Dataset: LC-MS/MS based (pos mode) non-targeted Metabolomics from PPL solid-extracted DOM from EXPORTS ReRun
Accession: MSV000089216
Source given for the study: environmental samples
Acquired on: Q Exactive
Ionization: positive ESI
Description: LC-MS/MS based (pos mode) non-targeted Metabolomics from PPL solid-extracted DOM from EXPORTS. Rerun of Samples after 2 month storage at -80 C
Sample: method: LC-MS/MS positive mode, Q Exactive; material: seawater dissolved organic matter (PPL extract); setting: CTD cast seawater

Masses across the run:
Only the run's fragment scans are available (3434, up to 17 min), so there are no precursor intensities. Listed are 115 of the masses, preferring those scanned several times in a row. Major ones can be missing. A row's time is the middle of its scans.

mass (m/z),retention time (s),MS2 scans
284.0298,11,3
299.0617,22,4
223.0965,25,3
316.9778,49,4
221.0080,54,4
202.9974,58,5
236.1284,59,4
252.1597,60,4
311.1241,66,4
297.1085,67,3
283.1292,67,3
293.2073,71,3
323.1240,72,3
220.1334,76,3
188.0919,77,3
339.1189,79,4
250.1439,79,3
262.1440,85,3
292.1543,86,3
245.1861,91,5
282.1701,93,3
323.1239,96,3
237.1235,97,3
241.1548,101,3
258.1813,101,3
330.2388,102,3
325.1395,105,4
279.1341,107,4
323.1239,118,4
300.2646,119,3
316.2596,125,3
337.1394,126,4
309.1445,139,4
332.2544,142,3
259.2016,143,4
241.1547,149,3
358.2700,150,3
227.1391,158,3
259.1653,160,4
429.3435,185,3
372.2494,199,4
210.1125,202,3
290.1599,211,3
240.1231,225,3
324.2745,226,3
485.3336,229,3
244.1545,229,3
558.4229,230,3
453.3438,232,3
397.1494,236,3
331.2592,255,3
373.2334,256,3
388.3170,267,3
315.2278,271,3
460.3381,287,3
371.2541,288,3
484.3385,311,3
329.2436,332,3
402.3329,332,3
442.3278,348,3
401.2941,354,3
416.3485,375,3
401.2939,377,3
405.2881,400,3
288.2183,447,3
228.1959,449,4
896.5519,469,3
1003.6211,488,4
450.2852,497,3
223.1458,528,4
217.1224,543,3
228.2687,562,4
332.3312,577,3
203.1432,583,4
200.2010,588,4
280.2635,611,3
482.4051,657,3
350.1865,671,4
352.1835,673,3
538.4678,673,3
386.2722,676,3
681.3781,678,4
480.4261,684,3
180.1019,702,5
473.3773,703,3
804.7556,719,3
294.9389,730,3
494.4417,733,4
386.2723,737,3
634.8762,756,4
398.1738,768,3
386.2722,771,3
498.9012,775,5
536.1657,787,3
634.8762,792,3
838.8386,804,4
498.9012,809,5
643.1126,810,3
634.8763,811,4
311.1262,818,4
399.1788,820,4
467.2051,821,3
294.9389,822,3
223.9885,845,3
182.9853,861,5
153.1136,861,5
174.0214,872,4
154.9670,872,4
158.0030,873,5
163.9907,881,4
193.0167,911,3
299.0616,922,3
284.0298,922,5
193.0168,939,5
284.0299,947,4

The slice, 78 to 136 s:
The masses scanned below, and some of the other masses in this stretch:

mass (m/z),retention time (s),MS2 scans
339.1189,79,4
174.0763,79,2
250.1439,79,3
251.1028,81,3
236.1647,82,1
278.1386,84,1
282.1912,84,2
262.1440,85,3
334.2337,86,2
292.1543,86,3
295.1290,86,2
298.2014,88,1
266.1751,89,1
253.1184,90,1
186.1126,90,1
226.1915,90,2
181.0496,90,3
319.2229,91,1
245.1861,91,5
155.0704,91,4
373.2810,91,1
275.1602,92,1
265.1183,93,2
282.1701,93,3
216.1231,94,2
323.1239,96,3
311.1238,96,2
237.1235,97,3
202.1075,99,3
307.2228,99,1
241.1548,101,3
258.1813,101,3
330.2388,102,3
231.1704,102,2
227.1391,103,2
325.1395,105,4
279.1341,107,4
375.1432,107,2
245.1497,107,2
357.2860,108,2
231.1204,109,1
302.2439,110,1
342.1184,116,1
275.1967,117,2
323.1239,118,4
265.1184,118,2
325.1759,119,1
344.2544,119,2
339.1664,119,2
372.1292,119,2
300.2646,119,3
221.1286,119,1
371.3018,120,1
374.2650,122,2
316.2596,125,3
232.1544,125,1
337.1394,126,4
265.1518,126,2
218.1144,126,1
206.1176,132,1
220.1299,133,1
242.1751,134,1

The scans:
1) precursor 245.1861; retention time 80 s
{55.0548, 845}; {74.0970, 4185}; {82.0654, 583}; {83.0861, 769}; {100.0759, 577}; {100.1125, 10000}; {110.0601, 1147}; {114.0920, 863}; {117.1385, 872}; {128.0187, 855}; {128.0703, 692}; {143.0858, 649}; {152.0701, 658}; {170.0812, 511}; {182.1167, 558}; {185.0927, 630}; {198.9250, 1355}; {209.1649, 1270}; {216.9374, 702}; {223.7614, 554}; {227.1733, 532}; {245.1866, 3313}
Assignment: Likely formula C12H24N2O3 ([M+H]+, ion C12H25N2O3+).
Annotated peaks: 245.1866: C12H25N2O3+ (precursor) | 209.1649: C12H21N2O+ (2 H2O lost) | 128.0703: C6H10NO2+ | 117.1385: C6H17N2+ | 114.0920: C6H12NO+ | 110.0601: C6H8NO+ | 100.1125: C6H14N+ | 100.0759: C5H10NO+ | 83.0861: C6H11+ | 82.0654: C5H8N+ | 74.0970: C4H12N+ | 55.0548: C4H7+
Structure candidates for C12H24N2O3 [M+H]+, most likely first: 6-(6-aminohexylamino)-6-oxohexanoic acid, NCCCCCCNC(=O)CCCCC(=O)O (in silico) (0.19) | none of these (0.81)

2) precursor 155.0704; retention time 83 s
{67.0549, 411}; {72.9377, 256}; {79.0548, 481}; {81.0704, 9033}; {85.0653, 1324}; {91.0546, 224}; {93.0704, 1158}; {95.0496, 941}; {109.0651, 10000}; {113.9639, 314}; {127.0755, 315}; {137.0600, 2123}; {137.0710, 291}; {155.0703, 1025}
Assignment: Likely formula C8H10O3 ([M+H]+, ion C8H11O3+).
Annotated peaks: 155.0703: C8H11O3+ (precursor) | 137.0600: C8H9O2+ (H2O lost) | 109.0651: C7H9O+ (CH2O2 lost) | 95.0496: C6H7O+ (C2H4O2 lost) | 93.0704: C7H9+ (CH2O3 lost) | 85.0653: C5H9O+ (C3H2O2 lost) | 81.0704: C6H9+ (C2H2O3 lost) | 79.0548: C6H7+ (C2H4O3 lost) | 67.0549: C5H7+ (C3H4O3 lost)

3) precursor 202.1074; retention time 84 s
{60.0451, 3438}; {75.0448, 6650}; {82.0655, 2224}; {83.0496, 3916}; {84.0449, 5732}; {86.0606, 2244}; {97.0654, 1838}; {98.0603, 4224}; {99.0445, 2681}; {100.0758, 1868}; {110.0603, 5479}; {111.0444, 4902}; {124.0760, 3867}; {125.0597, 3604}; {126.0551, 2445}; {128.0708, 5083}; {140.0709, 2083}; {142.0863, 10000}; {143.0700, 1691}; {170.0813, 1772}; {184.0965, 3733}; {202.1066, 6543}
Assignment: Ion formula C9H16NO4+; adduct and structure open.
Annotated peaks: 202.1066: C9H16NO4+ (precursor) | 184.0965: C9H14NO3+ (H2O lost) | 170.0813: C8H12NO3+ (CH4O lost) | 143.0700: C7H11O3+ (C2H5NO lost) | 142.0863: C7H12NO2+ (C2H4O2 lost) | 140.0709: C7H10NO2+ (C2H6O2 lost) | 128.0708: C6H10NO2+ (C3H6O2 lost) | 126.0551: C6H8NO2+ (C3H8O2 lost) | 125.0597: C7H9O2+ (C2H7NO2 lost) | 124.0760: C7H10NO+ (C2H6O3 lost) | 111.0444: C6H7O2+ (C3H9NO2 lost) | 110.0603: C6H8NO+ (C3H8O3 lost) | 100.0758: C5H10NO+ | 99.0445: C5H7O2+ | 98.0603: C5H8NO+ | 97.0654: C6H9O+ | 86.0606: C4H8NO+ | 84.0449: C4H6NO+ | 83.0496: C5H7O+ | 82.0655: C5H8N+ | 75.0448: C3H7O2+ | 60.0451: C2H6NO+

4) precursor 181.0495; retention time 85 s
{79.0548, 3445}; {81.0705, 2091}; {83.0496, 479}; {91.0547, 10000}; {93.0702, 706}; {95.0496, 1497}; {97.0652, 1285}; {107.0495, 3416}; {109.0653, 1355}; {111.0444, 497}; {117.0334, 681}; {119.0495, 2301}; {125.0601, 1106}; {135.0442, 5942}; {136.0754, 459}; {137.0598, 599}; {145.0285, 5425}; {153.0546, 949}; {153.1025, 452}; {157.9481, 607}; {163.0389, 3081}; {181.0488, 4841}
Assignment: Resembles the [M+H]+ spectrum of Cantharidin (CC12C(=O)OC(=O)C1(C)C1CCC2O1, m/z 197.0808); the precursor differs by -CH4. Ion C9H9O4+, neutral C9H8O4. The link is tentative.
Annotated peaks: 181.0488: C9H9O4+ (precursor) | 163.0389: C9H7O3+ (H2O lost) | 153.0546: C8H9O3+ (CO lost) | 137.0598: C8H9O2+ (CO2 lost) | 135.0442: C8H7O2+ (CH2O2 lost) | 125.0601: C7H9O2+ (C2O2 lost) | 117.0334: C8H5O+ (CH2O2 + H2O lost) | 109.0653: C7H9O+ (C2O3 lost) | 107.0495: C7H7O+ (C2H2O3 lost) | 95.0496: C6H7O+ (C3H2O3 lost) | 93.0702: C7H9+ (C2O4 lost) | 91.0547: C7H7+ (C2H2O4 lost) | 83.0496: C5H7O+ (C4H2O3 lost) | 81.0705: C6H9+ (C3O4 lost) | 79.0548: C6H7+

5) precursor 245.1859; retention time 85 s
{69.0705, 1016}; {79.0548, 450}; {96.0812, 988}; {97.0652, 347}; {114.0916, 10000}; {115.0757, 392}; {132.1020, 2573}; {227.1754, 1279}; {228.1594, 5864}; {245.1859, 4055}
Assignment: Ion formula C12H25N2O3+; adduct and structure open. Class: Fatty Acyls.
Annotated peaks: 245.1859: C12H25N2O3+ (precursor) | 228.1594: C12H22NO3+ (NH3 lost) | 227.1754: C12H23N2O2+ (H2O lost) | 132.1020: C6H14NO2+ | 114.0916: C6H12NO+ | 96.0812: C6H10N+ | 79.0548: C6H7+ | 69.0705: C5H9+

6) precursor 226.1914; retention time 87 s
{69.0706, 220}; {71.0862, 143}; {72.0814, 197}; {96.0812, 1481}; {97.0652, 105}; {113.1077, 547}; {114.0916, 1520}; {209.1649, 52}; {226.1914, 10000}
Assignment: Likely formula C12H23N3O ([M+H]+, ion C12H24N3O+).
Annotated peaks: 226.1914: C12H24N3O+ (precursor) | 114.0916: C6H12NO+ | 113.1077: C6H13N2+ | 97.0652: C6H9O+ | 96.0812: C6H10N+ | 72.0814: C4H10N+ | 71.0862: C5H11+ | 69.0706: C5H9+

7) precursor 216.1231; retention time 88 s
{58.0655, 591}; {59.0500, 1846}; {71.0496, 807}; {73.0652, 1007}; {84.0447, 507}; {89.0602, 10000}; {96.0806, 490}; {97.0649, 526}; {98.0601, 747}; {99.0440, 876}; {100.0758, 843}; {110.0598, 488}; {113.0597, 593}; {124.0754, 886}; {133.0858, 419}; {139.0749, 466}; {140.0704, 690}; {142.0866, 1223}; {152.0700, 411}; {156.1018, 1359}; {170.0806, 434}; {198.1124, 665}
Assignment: Likely formula C10H17NO4 ([M+H]+, ion C10H18NO4+).
Annotated peaks: 198.1124: C10H16NO3+ (H2O lost) | 156.1018: C8H14NO2+ (C2H4O2 lost) | 142.0866: C7H12NO2+ (C3H6O2 lost) | 140.0704: C7H10NO2+ (C3H8O2 lost) | 139.0749: C8H11O2+ (C2H7NO2 lost) | 133.0858: C6H13O3+ (C4H5NO lost) | 124.0754: C7H10NO+ (C3H8O3 lost) | 113.0597: C6H9O2+ | 110.0598: C6H8NO+ | 100.0758: C5H10NO+ | 99.0440: C5H7O2+ | 98.0601: C5H8NO+ | 97.0649: C6H9O+ | 96.0806: C6H10N+ | 89.0602: C4H9O2+ | 84.0447: C4H6NO+ | 73.0652: C4H9O+ | 71.0496: C4H7O+ | 59.0500: C3H7O+ | 58.0655: C3H8N+

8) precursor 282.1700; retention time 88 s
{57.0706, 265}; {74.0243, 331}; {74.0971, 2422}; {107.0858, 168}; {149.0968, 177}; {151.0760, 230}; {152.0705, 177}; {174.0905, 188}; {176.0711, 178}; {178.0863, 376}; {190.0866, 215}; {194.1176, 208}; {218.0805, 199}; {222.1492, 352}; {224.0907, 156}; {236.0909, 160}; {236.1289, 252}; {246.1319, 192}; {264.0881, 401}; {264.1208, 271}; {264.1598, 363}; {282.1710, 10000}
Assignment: Likely formula C15H23NO4 ([M+H]+, ion C15H24NO4+).
Annotated peaks: 282.1710: C15H24NO4+ (precursor) | 264.1598: C15H22NO3+ (H2O lost) | 236.1289: C13H18NO3+ (C2H6O lost) | 222.1492: C13H20NO2+ (C2H4O2 lost) | 194.1176: C11H16NO2+ (C4H8O2 lost) | 178.0863: C10H12NO2+ | 152.0705: C8H10NO2+ | 151.0760: C9H11O2+ | 149.0968: C10H13O+ | 107.0858: C8H11+ | 74.0971: C4H12N+ | 74.0243: C2H4NO2+ | 57.0706: C4H9+

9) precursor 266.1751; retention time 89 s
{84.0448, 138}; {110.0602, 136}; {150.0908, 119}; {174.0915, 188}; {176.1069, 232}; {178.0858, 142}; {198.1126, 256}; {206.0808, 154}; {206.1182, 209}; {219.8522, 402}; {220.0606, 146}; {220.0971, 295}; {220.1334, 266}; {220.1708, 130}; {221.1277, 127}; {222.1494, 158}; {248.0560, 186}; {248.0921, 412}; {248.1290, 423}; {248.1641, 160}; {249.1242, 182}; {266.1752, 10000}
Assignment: Ion formula C15H24NO3+; adduct and structure open.

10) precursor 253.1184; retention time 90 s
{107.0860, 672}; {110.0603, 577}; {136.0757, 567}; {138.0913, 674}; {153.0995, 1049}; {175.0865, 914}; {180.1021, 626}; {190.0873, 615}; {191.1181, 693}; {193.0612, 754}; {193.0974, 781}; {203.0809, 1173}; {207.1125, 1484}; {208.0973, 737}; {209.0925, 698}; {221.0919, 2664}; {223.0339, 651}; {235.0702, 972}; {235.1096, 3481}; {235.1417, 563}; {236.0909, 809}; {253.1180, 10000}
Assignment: Likely formula C12H16N2O4 ([M+H]+, ion C12H17N2O4+).
Annotated peaks: 253.1180: C12H17N2O4+ (precursor) | 221.0919: C11H13N2O3+ (CH4O lost) | 209.0925: C10H13N2O3+ (C2H4O lost) | 208.0973: C11H14NO3+ (CH3NO lost) | 207.1125: C11H15N2O2+ (CH2O2 lost) | 193.0974: C10H13N2O2+ (C2H4O2 lost) | 193.0612: C9H9N2O3+ (C3H8O lost) | 191.1181: C11H15N2O+ (CH2O3 lost) | 190.0873: C11H12NO2+ (CH5NO2 lost) | 180.1021: C10H14NO2+ (C2H3NO2 lost) | 175.0865: C10H11N2O+ (C2H6O3 lost) | 138.0913: C8H12NO+ | 136.0757: C8H10NO+ | 110.0603: C6H8NO+ | 107.0860: C8H11+

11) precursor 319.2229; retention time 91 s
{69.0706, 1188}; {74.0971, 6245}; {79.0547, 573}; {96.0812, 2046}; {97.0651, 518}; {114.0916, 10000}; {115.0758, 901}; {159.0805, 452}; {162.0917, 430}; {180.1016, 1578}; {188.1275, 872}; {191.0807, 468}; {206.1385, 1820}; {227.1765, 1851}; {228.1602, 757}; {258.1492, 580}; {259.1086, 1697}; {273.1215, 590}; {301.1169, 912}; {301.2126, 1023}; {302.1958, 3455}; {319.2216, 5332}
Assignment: Losses from the precursor: H2O to 301.2126. Fragments with one fitting formula: 115.0758 C6H11O2+, 114.0916 C6H12NO+, 97.0651 C6H9O+, 96.0812 C6H10N+, 79.0547 C6H7+, 74.0971 C4H12N+.

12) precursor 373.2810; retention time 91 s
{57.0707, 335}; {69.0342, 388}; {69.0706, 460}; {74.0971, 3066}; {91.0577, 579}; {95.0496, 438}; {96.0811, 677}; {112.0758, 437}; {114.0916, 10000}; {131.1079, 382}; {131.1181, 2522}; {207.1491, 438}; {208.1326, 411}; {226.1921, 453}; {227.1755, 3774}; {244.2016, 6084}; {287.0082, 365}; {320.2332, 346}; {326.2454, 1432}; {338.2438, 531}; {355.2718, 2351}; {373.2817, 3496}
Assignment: Likely formula C18H36N4O4 ([M+H]+, ion C18H37N4O4+).
Annotated peaks: 373.2817: C18H37N4O4+ (precursor) | 355.2718: C18H35N4O3+ (H2O lost) | 338.2438: C18H32N3O3+ (H2O + NH3 lost) | 326.2454: C17H32N3O3+ (CH5NO lost) | 227.1755: C12H23N2O2+ | 226.1921: C12H24N3O+ | 131.1181: C6H15N2O+ | 114.0916: C6H12NO+ | 112.0758: C6H10NO+ | 96.0811: C6H10N+ | 95.0496: C6H7O+ | 74.0971: C4H12N+ | 69.0706: C5H9+

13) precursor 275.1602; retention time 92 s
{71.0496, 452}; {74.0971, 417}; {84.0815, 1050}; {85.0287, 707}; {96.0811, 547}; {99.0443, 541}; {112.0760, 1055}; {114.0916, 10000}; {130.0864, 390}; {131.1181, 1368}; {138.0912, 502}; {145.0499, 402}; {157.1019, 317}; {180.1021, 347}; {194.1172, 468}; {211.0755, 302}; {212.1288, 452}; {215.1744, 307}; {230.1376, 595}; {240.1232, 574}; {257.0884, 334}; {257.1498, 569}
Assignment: Tentatively CC(=O)NCCCCNC(CCCC(=O)O)C(=O)O or a related isomer (C12H22N2O5, [M+H]+).
Annotated peaks: 257.1498: C12H21N2O4+ (H2O lost) | 240.1232: C12H18NO4+ (H2O + NH3 lost) | 212.1288: C11H18NO3+ (CH5NO2 lost) | 194.1172: C11H16NO2+ | 145.0499: C6H9O4+ | 138.0912: C8H12NO+ | 131.1181: C6H15N2O+ | 114.0916: C6H12NO+ | 112.0760: C6H10NO+ | 99.0443: C5H7O2+ | 96.0811: C6H10N+ | 85.0287: C4H5O2+ | 84.0815: C5H10N+ | 74.0971: C4H12N+ | 71.0496: C4H7O+
Structure candidates for C12H22N2O5 [M+H]+, most likely first: CC(=O)NCCCCNC(CCCC(=O)O)C(=O)O (0.34) | 2-(6-aminohexanoylamino)hexanedioic acid, NCCCCCC(=O)NC(CCCC(=O)O)C(=O)O (0.14) | none of these (0.52)

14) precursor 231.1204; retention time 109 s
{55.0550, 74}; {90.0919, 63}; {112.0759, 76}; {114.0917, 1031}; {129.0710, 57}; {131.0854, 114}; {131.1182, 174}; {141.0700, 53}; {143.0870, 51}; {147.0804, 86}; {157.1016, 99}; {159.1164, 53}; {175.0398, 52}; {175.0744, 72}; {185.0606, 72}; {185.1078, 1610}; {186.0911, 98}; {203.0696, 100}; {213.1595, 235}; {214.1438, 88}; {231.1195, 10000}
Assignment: Ion formula C9H20NaO5+; adduct and structure open. Another ion of the same compound would help confirm this.

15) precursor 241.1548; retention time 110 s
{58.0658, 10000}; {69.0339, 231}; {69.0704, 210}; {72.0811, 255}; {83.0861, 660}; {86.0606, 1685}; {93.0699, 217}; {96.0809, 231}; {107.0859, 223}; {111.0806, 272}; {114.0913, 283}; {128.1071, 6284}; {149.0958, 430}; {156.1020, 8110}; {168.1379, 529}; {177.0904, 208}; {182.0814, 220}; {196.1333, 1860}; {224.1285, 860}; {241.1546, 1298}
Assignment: Likely formula C12H20N2O3 ([M+H]+, ion C12H21N2O3+).
Annotated peaks: 241.1546: C12H21N2O3+ (precursor) | 224.1285: C12H18NO3+ (NH3 lost) | 196.1333: C11H18NO2+ (CH3NO lost) | 168.1379: C10H18NO+ (C2H3NO2 lost) | 156.1020: C8H14NO2+ (C4H7NO lost) | 149.0958: C10H13O+ (C2H8N2O2 lost) | 128.1071: C7H14NO+ | 86.0606: C4H8NO+ | 83.0861: C6H11+ | 58.0658: C3H8N+

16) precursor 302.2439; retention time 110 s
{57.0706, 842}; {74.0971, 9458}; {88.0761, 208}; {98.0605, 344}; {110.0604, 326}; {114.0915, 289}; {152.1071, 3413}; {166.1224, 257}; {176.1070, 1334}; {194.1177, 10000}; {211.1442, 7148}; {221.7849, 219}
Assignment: Tentative composition C15H32N3O3+. Another ion of the same compound would help confirm this. Much of the strong signal is not assigned to this ion.

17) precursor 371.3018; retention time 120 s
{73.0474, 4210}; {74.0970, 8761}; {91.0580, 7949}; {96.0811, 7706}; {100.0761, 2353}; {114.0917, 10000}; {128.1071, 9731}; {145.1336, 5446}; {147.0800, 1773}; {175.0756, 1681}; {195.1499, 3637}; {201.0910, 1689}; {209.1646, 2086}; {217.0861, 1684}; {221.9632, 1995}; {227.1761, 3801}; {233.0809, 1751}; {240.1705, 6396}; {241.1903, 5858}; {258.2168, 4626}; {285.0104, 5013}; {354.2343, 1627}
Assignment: Candidate ion formulas, none certain: C19H39N4O3+ 0.91. Top candidate: [M+H]+ of C19H38N4O3. Assuming C19H39N4O3+: peaks explained: 240.1705 C12H22N3O2+, 227.1761 C12H23N2O2+, 209.1646 C12H21N2O+, 201.0910 C13H13O2+, 195.1499 C11H19N2O+, 175.0756 C11H11O2+, 147.0800 C10H11O+, 145.1336 C7H17N2O+, 128.1071 C7H14NO+, 114.0917 C6H12NO+, 100.0761 C5H10NO+, 96.0811 C6H10N+, 74.0970 C4H12N+.

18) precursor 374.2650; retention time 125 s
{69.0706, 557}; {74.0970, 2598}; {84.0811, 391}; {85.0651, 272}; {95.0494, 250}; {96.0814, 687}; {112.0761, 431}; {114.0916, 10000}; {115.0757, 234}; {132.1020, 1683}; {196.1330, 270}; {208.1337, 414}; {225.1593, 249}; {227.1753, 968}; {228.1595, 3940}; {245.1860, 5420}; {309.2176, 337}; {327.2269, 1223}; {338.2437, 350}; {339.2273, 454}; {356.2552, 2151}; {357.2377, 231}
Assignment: Likely formula C18H35N3O5 ([M+H]+, ion C18H36N3O5+).
Annotated peaks: 356.2552: C18H34N3O4+ (H2O lost) | 245.1860: C12H25N2O3+ | 228.1595: C12H22NO3+ | 227.1753: C12H23N2O2+ | 132.1020: C6H14NO2+ | 114.0916: C6H12NO+ | 112.0761: C6H10NO+ | 96.0814: C6H10N+ | 74.0970: C4H12N+ | 69.0706: C5H9+

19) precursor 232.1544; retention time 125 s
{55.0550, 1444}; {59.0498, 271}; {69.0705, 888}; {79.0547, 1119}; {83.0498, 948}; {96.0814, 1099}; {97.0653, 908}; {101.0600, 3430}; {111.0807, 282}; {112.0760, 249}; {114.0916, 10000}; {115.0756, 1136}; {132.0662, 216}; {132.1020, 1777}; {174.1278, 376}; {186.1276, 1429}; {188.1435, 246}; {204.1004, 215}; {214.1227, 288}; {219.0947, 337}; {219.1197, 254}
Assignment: Ion formula C11H22NO4+; adduct and structure open.
Annotated peaks: 132.1020: C6H14NO2+ | 115.0756: C6H11O2+ | 114.0916: C6H12NO+ | 101.0600: C5H9O2+ | 97.0653: C6H9O+ | 96.0814: C6H10N+ | 83.0498: C5H7O+ | 79.0547: C6H7+ | 69.0705: C5H9+ | 55.0550: C4H7+

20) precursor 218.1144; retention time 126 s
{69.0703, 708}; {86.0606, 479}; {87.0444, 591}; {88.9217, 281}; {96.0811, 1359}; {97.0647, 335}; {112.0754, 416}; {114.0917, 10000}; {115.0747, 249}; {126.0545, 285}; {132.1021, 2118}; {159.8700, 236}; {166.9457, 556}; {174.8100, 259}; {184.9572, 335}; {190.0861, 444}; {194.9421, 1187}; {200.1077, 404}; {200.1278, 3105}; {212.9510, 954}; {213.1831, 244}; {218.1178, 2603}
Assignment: Fragments with one fitting formula: 132.1021 C6H14NO2+, 114.0917 C6H12NO+, 96.0811 C6H10N+, 87.0444 C4H7O2+, 69.0703 C5H9+.

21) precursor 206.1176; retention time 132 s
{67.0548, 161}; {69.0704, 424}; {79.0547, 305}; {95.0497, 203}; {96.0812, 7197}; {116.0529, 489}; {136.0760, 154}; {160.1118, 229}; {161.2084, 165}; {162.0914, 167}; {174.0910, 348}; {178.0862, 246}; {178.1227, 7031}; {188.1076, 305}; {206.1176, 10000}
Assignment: Ion formula C12H16NO2+; adduct and structure open.
Annotated peaks: 206.1176: C12H16NO2+ (precursor) | 188.1076: C12H14NO+ (H2O lost) | 178.1227: C11H16NO+ (CO lost) | 174.0910: C11H12NO+ (CH4O lost) | 96.0812: C6H10N+ | 79.0547: C6H7+ | 69.0704: C5H9+

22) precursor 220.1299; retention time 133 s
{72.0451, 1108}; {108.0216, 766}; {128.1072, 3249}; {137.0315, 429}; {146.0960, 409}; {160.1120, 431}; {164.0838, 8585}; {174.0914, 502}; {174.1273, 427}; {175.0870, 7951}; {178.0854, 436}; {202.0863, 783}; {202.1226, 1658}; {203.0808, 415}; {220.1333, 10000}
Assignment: Fragments with one fitting formula: 128.1072 C7H14NO+, 72.0451 C3H6NO+.

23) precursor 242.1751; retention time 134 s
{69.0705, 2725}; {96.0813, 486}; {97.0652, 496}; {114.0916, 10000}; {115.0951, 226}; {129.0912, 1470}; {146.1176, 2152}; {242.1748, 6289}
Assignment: Ion formula C13H24NO3+; adduct and structure open.
Annotated peaks: 242.1748: C13H24NO3+ (precursor) | 146.1176: C7H16NO2+ (C6H8O lost) | 129.0912: C7H13O2+ | 114.0916: C6H12NO+ | 97.0652: C6H9O+ | 96.0813: C6H10N+ | 69.0705: C5H9+

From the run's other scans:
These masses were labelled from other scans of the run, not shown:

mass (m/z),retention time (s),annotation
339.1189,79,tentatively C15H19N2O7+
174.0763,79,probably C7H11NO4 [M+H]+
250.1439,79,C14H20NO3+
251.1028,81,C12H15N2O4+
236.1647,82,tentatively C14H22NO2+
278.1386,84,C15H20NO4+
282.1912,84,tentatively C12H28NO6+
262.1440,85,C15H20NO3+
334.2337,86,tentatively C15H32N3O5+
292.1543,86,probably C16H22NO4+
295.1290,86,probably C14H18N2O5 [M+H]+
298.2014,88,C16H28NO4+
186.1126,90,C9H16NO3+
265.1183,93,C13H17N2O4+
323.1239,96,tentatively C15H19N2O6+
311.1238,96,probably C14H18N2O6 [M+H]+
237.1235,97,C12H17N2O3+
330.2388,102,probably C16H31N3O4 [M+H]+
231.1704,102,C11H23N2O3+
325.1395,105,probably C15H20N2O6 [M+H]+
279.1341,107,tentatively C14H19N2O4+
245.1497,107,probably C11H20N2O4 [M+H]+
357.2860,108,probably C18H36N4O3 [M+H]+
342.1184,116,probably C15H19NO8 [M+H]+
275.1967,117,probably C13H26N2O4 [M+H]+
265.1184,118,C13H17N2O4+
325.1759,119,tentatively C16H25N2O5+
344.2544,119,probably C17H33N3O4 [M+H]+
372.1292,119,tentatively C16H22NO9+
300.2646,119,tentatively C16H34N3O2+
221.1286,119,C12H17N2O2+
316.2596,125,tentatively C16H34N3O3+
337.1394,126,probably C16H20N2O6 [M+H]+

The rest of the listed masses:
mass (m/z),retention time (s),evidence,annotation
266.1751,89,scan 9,probably C15H24NO3+
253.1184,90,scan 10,probably C12H16N2O4 [M+H]+
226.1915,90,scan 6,probably C12H23N3O [M+H]+
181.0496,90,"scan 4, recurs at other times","probably C9H8O4 [M+H]+ (perhaps background, or a peak's tail)"
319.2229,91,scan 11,no label
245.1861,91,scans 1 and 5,probably C12H24N2O3 [M+H]+
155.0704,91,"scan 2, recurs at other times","probably C8H10O3 [M+H]+ (perhaps background, or a peak's tail)"
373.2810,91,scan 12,probably C18H36N4O4 [M+H]+
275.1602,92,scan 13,"tentatively CC(=O)NCCCCNC(CCCC(=O)O)C(=O)O or an isomer, C12H22N2O5 [M+H]+"
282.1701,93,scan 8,probably C15H23NO4 [M+H]+
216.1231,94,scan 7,probably C10H17NO4 [M+H]+
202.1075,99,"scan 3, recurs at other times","C9H16NO4+ (perhaps background, or a peak's tail)"
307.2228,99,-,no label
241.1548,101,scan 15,probably C12H20N2O3 [M+H]+
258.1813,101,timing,probably [M+NH4]+ of the molecule that gives 241.1548 (C12H20N2O3)
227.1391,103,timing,probably [M+H-H2O]+ of the molecule that gives 245.1497 (C11H20N2O4)
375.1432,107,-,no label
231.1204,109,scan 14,probably C9H20NaO5+
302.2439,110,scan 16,tentatively C15H32N3O3+ (the spectrum may be mixed)
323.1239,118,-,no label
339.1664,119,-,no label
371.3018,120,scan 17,no label
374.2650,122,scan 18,probably C18H35N3O5 [M+H]+
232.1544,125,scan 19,C11H22NO4+
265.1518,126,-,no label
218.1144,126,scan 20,no label
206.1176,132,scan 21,C12H16NO2+
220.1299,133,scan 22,no label
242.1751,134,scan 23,C13H24NO3+

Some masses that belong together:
- At 101 s, 2 masses probably come from one molecule, C12H20N2O3: 241.1548 [M+H]+ and 258.1813 [M+NH4]+.
- At 107 s, 2 masses probably come from one molecule, C11H20N2O4: 245.1497 [M+H]+ and 227.1391 [M+H-H2O]+.